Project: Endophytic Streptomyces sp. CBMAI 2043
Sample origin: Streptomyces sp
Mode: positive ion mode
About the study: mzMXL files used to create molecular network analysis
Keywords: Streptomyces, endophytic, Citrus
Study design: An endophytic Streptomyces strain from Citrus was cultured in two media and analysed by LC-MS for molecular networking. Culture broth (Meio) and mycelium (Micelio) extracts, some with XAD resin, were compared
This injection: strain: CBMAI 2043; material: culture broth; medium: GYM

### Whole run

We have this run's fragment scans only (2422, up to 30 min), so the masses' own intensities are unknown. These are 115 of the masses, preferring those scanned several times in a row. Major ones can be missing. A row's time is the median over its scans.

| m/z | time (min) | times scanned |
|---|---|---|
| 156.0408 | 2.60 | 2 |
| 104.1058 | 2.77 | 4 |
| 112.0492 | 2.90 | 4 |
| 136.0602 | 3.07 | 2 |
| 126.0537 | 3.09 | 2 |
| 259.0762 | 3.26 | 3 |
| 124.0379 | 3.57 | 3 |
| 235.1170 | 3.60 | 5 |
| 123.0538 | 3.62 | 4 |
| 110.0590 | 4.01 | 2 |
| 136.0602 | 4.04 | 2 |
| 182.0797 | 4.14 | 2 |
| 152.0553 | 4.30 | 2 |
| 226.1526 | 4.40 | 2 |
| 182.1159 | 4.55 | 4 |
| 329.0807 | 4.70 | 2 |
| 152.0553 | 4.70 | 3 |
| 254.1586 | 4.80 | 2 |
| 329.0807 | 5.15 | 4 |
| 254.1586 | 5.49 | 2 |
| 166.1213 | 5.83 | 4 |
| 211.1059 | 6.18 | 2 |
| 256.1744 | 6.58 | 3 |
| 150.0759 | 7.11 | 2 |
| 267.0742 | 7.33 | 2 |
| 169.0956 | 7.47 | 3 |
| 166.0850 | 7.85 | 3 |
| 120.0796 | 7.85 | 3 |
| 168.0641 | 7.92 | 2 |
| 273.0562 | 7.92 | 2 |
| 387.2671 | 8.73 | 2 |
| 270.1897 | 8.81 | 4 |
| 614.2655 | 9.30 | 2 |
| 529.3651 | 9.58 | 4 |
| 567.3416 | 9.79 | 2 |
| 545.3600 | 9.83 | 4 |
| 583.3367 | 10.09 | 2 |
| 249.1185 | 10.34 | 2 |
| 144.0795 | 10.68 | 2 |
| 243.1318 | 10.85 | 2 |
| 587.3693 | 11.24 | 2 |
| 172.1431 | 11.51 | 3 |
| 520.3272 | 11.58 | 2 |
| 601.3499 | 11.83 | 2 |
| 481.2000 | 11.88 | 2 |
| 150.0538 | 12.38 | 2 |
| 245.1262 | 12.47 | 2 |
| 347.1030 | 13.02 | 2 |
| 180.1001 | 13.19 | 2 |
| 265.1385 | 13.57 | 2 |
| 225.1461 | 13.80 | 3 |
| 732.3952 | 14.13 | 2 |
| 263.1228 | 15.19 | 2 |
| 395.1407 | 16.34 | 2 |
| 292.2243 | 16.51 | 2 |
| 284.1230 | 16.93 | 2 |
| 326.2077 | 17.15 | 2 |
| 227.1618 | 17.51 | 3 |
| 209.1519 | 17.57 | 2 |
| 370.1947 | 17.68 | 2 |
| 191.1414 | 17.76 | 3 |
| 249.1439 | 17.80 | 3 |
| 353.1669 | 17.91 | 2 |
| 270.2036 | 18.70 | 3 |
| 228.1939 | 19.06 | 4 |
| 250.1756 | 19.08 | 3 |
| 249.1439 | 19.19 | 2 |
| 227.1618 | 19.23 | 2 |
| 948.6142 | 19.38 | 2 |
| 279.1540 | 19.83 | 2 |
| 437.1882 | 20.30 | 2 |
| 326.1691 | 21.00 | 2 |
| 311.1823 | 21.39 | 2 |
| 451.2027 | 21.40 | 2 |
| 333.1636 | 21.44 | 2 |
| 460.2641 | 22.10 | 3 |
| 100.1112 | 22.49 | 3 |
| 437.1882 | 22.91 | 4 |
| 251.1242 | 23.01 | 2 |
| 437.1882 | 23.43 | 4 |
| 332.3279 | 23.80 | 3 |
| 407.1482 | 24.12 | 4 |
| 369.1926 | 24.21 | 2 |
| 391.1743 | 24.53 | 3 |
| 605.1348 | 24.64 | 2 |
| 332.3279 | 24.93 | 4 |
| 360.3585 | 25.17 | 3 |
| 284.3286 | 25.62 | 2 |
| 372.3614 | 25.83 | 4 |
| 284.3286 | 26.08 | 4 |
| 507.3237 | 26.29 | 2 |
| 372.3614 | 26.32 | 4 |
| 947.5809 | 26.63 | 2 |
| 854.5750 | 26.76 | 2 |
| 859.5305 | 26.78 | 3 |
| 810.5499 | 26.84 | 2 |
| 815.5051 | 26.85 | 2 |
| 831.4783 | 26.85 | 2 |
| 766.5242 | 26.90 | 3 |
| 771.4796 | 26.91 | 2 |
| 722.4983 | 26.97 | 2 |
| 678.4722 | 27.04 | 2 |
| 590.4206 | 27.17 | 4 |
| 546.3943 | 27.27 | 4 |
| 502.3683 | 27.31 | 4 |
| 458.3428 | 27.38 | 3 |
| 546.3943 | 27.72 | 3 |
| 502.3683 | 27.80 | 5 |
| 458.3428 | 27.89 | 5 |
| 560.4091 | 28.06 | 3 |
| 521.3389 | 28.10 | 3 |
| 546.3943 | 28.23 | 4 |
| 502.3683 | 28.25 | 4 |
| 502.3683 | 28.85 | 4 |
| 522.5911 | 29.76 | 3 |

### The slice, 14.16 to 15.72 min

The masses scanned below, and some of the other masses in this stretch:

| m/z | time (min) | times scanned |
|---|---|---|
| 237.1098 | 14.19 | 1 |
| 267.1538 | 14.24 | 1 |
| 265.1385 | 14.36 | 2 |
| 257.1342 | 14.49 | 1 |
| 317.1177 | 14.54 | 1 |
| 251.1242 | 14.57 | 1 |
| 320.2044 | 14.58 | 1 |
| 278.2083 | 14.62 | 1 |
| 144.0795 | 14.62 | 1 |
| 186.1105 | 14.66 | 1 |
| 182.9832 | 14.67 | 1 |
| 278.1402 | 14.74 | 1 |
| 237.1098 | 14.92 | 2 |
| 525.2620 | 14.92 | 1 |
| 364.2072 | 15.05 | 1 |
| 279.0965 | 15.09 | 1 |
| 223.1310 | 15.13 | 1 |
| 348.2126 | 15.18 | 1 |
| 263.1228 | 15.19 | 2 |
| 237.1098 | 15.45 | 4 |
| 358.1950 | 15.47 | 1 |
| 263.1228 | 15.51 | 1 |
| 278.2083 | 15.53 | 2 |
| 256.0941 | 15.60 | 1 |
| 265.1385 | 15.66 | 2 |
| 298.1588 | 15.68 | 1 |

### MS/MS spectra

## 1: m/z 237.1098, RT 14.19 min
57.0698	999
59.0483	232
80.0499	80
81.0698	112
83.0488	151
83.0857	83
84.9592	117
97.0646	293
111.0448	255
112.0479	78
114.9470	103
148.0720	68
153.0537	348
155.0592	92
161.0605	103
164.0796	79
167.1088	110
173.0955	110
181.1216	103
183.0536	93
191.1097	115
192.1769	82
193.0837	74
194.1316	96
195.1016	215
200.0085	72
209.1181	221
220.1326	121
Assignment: Ion formula C13H17O4+; adduct and structure open.
Peak formulas, by exact mass:
57.0698 C4H9+
59.0483 C3H7O+
81.0698 C6H9+
83.0488 C5H7O+
83.0857 C6H11+
97.0646 C6H9O+
111.0448 C6H7O2+
153.0537 C8H9O3+ loss of C5H8O
161.0605 C10H9O2+ loss of C3H8O2
173.0955 C12H13O+ loss of CH2O2 + H2O
181.1216 C11H17O2+ loss of C2O2
195.1016 C11H15O3+ loss of C2H2O
209.1181 C12H17O3+ loss of CO

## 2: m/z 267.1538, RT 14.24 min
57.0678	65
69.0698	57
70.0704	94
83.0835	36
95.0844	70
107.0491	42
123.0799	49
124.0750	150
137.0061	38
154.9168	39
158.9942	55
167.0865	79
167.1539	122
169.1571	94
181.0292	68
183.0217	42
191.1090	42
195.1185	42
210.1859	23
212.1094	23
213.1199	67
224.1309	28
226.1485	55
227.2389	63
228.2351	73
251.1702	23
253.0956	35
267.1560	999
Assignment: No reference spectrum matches. No confident formula. Fragments with one fitting formula: 167.1539 C10H19N2+, 107.0491 C7H7O+, 69.0698 C5H9+.

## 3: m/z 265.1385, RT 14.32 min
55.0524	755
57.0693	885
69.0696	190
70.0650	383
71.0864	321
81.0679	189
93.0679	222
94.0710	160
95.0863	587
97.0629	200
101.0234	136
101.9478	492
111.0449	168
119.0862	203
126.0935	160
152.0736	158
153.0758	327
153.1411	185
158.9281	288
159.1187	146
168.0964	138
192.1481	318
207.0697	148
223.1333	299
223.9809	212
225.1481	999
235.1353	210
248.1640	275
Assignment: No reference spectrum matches. No confident formula. Fragments with one fitting formula: 153.0758 C5H13O5+, 101.0234 C4H5O3+, 70.0650 C4H8N+, 69.0696 C5H9+, 57.0693 C4H9+.

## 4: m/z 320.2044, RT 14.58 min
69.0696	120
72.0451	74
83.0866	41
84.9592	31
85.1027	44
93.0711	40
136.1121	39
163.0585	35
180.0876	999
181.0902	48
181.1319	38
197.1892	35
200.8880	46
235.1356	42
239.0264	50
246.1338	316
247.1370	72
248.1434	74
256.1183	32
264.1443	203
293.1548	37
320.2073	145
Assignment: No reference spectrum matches. No confident formula. Precursor loses C4H8 to 264.1443. Fragments with one fitting formula: 69.0696 C5H9+.

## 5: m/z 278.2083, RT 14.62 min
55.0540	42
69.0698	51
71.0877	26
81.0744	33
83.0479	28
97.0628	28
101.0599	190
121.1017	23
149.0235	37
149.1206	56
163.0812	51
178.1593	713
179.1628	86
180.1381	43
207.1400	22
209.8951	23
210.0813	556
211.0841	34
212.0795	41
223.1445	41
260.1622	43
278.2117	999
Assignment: Best ion formula, uncertain: C17H28NO2+.
Peak formulas, by exact mass:
55.0540 C4H7+
69.0698 C5H9+
101.0599 C5H9O2+
178.1593 C12H20N+
180.1381 C11H18NO+ loss of C6H10O
278.2117 C17H28NO2+ (precursor)

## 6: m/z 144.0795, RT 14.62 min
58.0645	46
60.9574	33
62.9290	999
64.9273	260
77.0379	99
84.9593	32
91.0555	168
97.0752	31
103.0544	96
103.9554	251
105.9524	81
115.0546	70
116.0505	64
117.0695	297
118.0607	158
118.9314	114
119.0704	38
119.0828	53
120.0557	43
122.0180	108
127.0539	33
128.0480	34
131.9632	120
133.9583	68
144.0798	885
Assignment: Best ion formula, uncertain: C10H10N+. Much of the strong signal is not assigned to this ion.

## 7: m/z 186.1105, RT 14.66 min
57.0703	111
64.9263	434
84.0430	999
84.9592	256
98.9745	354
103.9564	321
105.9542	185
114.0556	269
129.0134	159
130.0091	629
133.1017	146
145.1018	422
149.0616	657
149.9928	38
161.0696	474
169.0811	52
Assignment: Ion formula C9H16NO3+; adduct and structure open. This scan alone may not settle the call. Much of the strong signal is not assigned to this ion.

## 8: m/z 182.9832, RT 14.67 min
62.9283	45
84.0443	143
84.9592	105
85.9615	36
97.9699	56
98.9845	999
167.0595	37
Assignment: Reads as inorganic or metal-containing ion.

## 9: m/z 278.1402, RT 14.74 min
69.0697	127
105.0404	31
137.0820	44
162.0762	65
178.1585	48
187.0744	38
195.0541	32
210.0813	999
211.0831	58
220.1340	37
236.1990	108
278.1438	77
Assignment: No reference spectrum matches. No confident formula. Fragments with one fitting formula: 69.0697 C5H9+.

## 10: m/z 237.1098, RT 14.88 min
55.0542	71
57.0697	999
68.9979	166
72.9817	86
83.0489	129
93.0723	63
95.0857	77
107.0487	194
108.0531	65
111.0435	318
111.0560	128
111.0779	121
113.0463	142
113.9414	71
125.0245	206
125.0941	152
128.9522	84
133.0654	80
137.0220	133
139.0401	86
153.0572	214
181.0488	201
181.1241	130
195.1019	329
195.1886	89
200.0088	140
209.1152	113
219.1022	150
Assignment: Ion formula C13H17O4+; adduct and structure open.
Peak formulas, by exact mass:
55.0542 C4H7+
57.0697 C4H9+
68.9979 C3HO2+
83.0489 C5H7O+
95.0857 C7H11+
107.0487 C7H7O+
111.0435 C6H7O2+
133.0654 C9H9O+
181.0488 C9H9O4+ loss of C4H8
195.1019 C11H15O3+ loss of C2H2O
219.1022 C13H15O3+ loss of H2O

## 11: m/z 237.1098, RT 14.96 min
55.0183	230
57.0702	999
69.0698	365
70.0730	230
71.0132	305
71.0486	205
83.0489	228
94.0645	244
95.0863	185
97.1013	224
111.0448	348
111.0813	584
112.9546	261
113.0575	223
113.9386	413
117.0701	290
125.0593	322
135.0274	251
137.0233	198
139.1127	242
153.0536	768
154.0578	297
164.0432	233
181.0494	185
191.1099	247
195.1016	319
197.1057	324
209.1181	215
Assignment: Ion formula C13H17O4+; adduct and structure open.
Peak formulas, by exact mass:
55.0183 C3H3O+
57.0702 C4H9+
69.0698 C5H9+
71.0132 C3H3O2+
71.0486 C4H7O+
83.0489 C5H7O+
95.0863 C7H11+
97.1013 C7H13+
111.0448 C6H7O2+
111.0813 C7H11O+
117.0701 C9H9+
125.0593 C7H9O2+
137.0233 C7H5O3+
153.0536 C8H9O3+ loss of C5H8O
181.0494 C9H9O4+ loss of C4H8
195.1016 C11H15O3+ loss of C2H2O

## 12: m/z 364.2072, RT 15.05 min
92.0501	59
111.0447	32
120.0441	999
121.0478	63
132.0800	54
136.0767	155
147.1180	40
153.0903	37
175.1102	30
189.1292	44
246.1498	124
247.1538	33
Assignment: Tentatively CC(C=CC(=O)O)C(O)C(C)CC(C)C(O)CC(=O)c1ccc(N)cc1 (C20H29NO5, [M+H]+).
Peak formulas, by exact mass:
92.0501 C6H6N+
120.0441 C7H6NO+
132.0800 C9H10N+
Chance of each structure for C20H29NO5 [M+H]+:
CC(C=CC(=O)O)C(O)C(C)CC(C)C(O)CC(=O)c1ccc(N)cc1: 65%
other: 35%

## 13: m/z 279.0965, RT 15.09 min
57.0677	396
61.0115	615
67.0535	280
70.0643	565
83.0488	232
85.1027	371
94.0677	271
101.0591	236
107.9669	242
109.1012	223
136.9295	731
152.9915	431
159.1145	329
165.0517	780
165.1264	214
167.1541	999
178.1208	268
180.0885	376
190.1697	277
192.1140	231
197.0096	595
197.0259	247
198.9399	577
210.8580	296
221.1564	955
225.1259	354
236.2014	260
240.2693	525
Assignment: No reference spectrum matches. No confident formula. Fragments with one fitting formula: 109.1012 C8H13+, 83.0488 C5H7O+.

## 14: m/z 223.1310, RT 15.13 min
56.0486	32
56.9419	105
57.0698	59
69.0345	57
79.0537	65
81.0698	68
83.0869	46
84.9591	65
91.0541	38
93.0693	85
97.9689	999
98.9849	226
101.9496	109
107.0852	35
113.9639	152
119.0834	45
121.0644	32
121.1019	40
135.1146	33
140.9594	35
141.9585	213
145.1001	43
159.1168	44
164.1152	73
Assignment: Best ion formula, uncertain: C13H19O3+. Much of the strong signal is not assigned to this ion.

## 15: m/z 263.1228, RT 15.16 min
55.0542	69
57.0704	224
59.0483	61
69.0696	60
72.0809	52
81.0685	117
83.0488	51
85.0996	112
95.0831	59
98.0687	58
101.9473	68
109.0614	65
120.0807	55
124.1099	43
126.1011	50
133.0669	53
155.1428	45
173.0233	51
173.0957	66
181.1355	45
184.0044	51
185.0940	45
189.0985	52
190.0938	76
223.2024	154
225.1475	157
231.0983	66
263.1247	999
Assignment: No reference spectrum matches. No confident formula. Precursor loses CH4O to 231.0983. Fragments with one fitting formula: 120.0807 C8H10N+, 83.0488 C5H7O+, 72.0809 C4H10N+, 69.0696 C5H9+, 57.0704 C4H9+, 55.0542 C4H7+.

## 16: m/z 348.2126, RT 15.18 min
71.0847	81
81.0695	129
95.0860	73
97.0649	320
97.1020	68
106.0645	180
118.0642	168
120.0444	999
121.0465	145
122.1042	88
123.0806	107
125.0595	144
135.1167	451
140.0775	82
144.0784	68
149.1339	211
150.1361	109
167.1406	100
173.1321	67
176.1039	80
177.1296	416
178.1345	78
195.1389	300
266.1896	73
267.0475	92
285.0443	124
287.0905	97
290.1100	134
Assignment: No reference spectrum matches. No confident formula. Fragments with one fitting formula: 135.1167 C10H15+, 125.0595 C7H9O2+, 123.0806 C8H11O+, 106.0645 C7H8N+, 97.0649 C6H9O+, 95.0860 C7H11+, 81.0695 C6H9+.

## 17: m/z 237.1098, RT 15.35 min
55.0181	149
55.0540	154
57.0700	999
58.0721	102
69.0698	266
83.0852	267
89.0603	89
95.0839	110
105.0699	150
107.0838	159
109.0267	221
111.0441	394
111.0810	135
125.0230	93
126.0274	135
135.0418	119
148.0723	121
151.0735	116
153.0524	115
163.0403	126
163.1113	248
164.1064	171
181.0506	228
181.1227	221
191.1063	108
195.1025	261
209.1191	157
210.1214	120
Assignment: Ion formula C13H17O4+; adduct and structure open.
Peak formulas, by exact mass:
55.0181 C3H3O+
55.0540 C4H7+
57.0700 C4H9+
69.0698 C5H9+
83.0852 C6H11+
89.0603 C4H9O2+
105.0699 C8H9+
111.0441 C6H7O2+
111.0810 C7H11O+
125.0230 C6H5O3+
163.1113 C11H15O+ loss of C2H2O3
181.1227 C11H17O2+ loss of C2O2
191.1063 C12H15O2+ loss of CH2O2

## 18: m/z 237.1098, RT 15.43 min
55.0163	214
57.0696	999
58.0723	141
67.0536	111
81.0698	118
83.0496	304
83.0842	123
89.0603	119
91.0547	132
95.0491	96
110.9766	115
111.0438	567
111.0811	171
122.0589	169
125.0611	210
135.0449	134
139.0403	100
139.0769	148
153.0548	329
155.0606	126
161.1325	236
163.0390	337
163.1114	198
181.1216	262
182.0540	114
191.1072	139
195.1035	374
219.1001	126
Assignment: Ion formula C13H17O4+; adduct and structure open.
Peak formulas, by exact mass:
57.0696 C4H9+
67.0536 C5H7+
81.0698 C6H9+
83.0496 C5H7O+
89.0603 C4H9O2+
91.0547 C7H7+
95.0491 C6H7O+
111.0438 C6H7O2+
111.0811 C7H11O+
135.0449 C8H7O2+
153.0548 C8H9O3+ loss of C5H8O
163.0390 C9H7O3+ loss of C4H10O
163.1114 C11H15O+ loss of C2H2O3
181.1216 C11H17O2+ loss of C2O2
191.1072 C12H15O2+ loss of CH2O2

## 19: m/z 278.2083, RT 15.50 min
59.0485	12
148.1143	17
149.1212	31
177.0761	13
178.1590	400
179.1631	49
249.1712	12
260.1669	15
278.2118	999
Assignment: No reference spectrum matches. Tentative formulas, best first: C17H28NO2+ 0.45.

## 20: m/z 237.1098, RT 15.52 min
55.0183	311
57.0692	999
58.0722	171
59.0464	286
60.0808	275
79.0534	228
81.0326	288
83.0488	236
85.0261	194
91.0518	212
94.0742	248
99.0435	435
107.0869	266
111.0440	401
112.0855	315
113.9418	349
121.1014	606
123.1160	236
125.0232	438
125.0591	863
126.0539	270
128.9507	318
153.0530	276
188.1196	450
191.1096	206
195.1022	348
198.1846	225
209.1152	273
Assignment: Ion formula C13H17O4+; adduct and structure open.
Peak formulas, by exact mass:
55.0183 C3H3O+
57.0692 C4H9+
79.0534 C6H7+
81.0326 C5H5O+
83.0488 C5H7O+
99.0435 C5H7O2+
111.0440 C6H7O2+
121.1014 C9H13+
123.1160 C9H15+
125.0232 C6H5O3+
125.0591 C7H9O2+
195.1022 C11H15O3+ loss of C2H2O

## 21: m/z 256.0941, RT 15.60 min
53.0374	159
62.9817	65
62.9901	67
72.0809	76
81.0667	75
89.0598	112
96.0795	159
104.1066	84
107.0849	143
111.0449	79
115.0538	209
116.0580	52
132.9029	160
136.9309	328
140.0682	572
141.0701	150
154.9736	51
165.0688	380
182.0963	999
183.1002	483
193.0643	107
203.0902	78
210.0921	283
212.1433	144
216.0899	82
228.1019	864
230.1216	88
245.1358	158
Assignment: Best ion formula, uncertain: C15H14NO3+.

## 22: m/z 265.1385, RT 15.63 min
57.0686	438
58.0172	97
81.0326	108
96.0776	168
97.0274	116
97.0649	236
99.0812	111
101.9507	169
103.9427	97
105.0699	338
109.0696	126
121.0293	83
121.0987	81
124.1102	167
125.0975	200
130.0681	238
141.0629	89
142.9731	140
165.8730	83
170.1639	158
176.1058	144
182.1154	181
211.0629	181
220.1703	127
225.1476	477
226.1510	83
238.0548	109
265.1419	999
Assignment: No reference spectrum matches. No confident formula. Fragments with one fitting formula: 105.0699 C8H9+, 97.0649 C6H9O+.

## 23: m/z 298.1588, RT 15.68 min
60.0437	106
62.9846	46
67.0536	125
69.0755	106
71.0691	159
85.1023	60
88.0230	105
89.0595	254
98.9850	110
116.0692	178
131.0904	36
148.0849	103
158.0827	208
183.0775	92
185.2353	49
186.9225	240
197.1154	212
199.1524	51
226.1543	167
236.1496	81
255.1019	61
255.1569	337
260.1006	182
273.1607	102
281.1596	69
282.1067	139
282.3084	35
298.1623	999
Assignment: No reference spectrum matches. No confident formula. Fragments with one fitting formula: 89.0595 C4H9O2+, 67.0536 C5H7+.

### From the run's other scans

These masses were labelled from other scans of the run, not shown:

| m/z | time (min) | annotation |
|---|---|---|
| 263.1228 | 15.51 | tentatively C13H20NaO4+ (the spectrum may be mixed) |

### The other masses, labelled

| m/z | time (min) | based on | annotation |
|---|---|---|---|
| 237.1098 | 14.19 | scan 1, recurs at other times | C13H17O4+ (perhaps background, or a peak's tail) |
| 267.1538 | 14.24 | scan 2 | no label |
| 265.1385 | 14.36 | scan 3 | no label |
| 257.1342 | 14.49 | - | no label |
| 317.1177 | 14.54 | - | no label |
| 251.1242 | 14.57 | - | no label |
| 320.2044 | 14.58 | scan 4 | no label |
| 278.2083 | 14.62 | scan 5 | tentatively C17H28NO2+ |
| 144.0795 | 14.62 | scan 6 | tentatively C10H10N+ (the spectrum may be mixed) |
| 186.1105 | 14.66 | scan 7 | probably C9H16NO3+ (the spectrum may be mixed) |
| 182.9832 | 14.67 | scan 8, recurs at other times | probably an inorganic or metal-containing ion (perhaps background, or a peak's tail) |
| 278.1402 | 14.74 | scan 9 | no label |
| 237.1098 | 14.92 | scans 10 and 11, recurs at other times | C13H17O4+ (perhaps background, or a peak's tail) |
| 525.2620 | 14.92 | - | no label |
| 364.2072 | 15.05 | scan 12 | tentatively CC(C=CC(=O)O)C(O)C(C)CC(C)C(O)CC(=O)c1ccc(N)cc1, C20H29NO5 [M+H]+ |
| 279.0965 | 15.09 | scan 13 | no label |
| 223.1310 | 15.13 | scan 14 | tentatively C13H19O3+ (the spectrum may be mixed) |
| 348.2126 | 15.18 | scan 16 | no label |
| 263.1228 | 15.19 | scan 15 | no label |
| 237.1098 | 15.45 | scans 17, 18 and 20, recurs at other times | C13H17O4+ (perhaps background, or a peak's tail) |
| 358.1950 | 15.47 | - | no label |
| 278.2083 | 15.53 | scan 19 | no label |
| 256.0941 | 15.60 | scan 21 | tentatively C15H14NO3+ |
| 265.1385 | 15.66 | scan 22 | no label |
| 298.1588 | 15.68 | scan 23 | no label |